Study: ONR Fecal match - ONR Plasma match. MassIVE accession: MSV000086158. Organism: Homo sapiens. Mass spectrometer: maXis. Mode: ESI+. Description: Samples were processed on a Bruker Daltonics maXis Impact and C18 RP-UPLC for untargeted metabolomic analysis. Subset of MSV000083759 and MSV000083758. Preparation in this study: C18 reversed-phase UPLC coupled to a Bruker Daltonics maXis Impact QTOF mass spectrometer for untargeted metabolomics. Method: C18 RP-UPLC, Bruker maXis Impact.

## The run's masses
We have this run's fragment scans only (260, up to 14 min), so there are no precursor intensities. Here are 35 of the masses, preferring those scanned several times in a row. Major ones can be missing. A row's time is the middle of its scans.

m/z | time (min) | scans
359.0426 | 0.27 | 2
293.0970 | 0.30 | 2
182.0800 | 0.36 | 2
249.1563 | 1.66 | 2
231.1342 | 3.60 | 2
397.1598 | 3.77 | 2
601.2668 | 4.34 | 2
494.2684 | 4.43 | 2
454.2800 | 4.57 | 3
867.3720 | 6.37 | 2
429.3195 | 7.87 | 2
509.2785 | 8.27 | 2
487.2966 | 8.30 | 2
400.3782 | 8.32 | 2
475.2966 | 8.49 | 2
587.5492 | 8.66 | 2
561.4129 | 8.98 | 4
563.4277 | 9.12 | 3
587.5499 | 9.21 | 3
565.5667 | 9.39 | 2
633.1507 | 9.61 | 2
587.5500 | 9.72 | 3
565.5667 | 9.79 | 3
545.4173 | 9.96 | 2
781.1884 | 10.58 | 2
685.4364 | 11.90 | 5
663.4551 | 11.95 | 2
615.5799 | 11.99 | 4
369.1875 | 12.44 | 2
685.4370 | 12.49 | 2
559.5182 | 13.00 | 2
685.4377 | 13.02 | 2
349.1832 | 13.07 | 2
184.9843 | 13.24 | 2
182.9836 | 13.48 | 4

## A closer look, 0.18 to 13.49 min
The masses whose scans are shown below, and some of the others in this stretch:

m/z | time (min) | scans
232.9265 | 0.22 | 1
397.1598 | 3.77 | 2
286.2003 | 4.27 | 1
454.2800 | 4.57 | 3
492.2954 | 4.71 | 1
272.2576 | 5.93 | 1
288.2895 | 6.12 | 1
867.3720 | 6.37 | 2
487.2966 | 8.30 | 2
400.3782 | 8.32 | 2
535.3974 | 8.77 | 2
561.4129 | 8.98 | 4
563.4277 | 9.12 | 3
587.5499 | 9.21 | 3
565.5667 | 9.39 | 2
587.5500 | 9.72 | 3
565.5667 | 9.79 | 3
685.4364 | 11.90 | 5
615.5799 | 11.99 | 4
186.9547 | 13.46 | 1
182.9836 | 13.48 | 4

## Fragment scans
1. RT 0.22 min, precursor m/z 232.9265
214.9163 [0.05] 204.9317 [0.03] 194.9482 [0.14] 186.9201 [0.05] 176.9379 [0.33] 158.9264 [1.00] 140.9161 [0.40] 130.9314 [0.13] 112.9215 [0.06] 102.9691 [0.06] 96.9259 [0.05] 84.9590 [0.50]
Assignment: Reads as inorganic or metal-containing ion. Estimated probability 0.80.

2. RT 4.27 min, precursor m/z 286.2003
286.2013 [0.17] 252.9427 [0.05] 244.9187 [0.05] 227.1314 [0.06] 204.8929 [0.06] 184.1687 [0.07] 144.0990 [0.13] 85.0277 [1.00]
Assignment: Tentative composition C15H28NO4+. The call may need more than this one scan. Estimated probability 0.65.
Fragment ions: 286.2013 C15H28NO4+ precursor; 184.1687 C11H22NO+; 85.0277 C4H5O2+

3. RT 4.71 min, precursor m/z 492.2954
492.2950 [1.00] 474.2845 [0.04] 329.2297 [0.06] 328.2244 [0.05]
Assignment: Tentative composition C27H42NO7+. Estimated probability 0.64.
Fragment ions: 492.2950 C27H42NO7+ precursor; 474.2845 C27H40NO6+ loss of H2O; 329.2297 C18H33O5+; 328.2244 C21H30NO2+

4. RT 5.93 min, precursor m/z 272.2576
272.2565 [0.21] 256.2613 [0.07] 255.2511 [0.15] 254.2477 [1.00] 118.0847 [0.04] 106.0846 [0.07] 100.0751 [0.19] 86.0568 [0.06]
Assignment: Likely formula C16H33NO2 ([M+H]+, ion C16H34NO2+).

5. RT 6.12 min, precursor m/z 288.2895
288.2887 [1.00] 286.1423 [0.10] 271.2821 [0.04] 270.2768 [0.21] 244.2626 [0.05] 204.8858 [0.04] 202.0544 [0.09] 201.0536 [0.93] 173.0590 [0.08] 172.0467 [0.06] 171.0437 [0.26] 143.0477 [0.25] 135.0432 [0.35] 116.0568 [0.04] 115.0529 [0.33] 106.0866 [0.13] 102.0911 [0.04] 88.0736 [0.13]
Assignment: Tentative composition C17H38NO2+. The call may need more than this one scan.

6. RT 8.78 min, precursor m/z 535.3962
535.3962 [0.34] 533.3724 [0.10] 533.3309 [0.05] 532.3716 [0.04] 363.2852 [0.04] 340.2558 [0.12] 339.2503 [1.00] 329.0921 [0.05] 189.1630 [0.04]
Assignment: Formula candidates: C30H56NaO6+, score 0.09.

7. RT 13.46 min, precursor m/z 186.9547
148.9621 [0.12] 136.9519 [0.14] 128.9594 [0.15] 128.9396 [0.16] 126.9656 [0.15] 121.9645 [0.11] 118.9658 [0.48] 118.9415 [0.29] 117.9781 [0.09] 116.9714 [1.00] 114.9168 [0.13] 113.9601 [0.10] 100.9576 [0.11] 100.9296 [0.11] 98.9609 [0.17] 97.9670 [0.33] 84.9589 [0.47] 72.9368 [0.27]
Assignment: Reads as inorganic or metal-containing ion. Estimated probability 0.80.

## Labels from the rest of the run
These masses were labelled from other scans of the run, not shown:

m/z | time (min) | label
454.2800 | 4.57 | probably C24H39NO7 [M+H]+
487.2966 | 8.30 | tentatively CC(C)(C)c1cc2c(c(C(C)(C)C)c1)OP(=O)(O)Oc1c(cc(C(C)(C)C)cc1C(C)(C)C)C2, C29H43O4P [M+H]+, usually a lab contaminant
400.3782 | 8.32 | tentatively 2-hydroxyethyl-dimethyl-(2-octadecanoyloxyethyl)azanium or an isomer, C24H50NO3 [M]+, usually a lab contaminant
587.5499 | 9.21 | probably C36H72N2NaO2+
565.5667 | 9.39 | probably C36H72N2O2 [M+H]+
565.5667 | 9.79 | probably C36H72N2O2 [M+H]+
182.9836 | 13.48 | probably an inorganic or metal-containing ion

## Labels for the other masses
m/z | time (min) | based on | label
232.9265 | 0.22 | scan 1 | probably an inorganic or metal-containing ion
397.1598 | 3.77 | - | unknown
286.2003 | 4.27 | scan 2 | tentatively C15H28NO4+
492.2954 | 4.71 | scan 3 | tentatively C27H42NO7+
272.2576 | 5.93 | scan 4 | probably C16H33NO2 [M+H]+
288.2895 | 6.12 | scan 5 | tentatively C17H38NO2+
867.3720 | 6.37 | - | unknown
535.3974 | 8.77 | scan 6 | unknown
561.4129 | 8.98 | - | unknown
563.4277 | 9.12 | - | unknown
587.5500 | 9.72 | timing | probably [M+Na]+ of the molecule that gives 565.5667 (C36H72N2O2)
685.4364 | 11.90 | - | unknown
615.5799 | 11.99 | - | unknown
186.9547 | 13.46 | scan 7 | probably an inorganic or metal-containing ion

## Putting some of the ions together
- At 9.79 min, 2 masses probably come from one molecule, C36H72N2O2: 565.5667 [M+H]+ and 587.5500 [M+Na]+.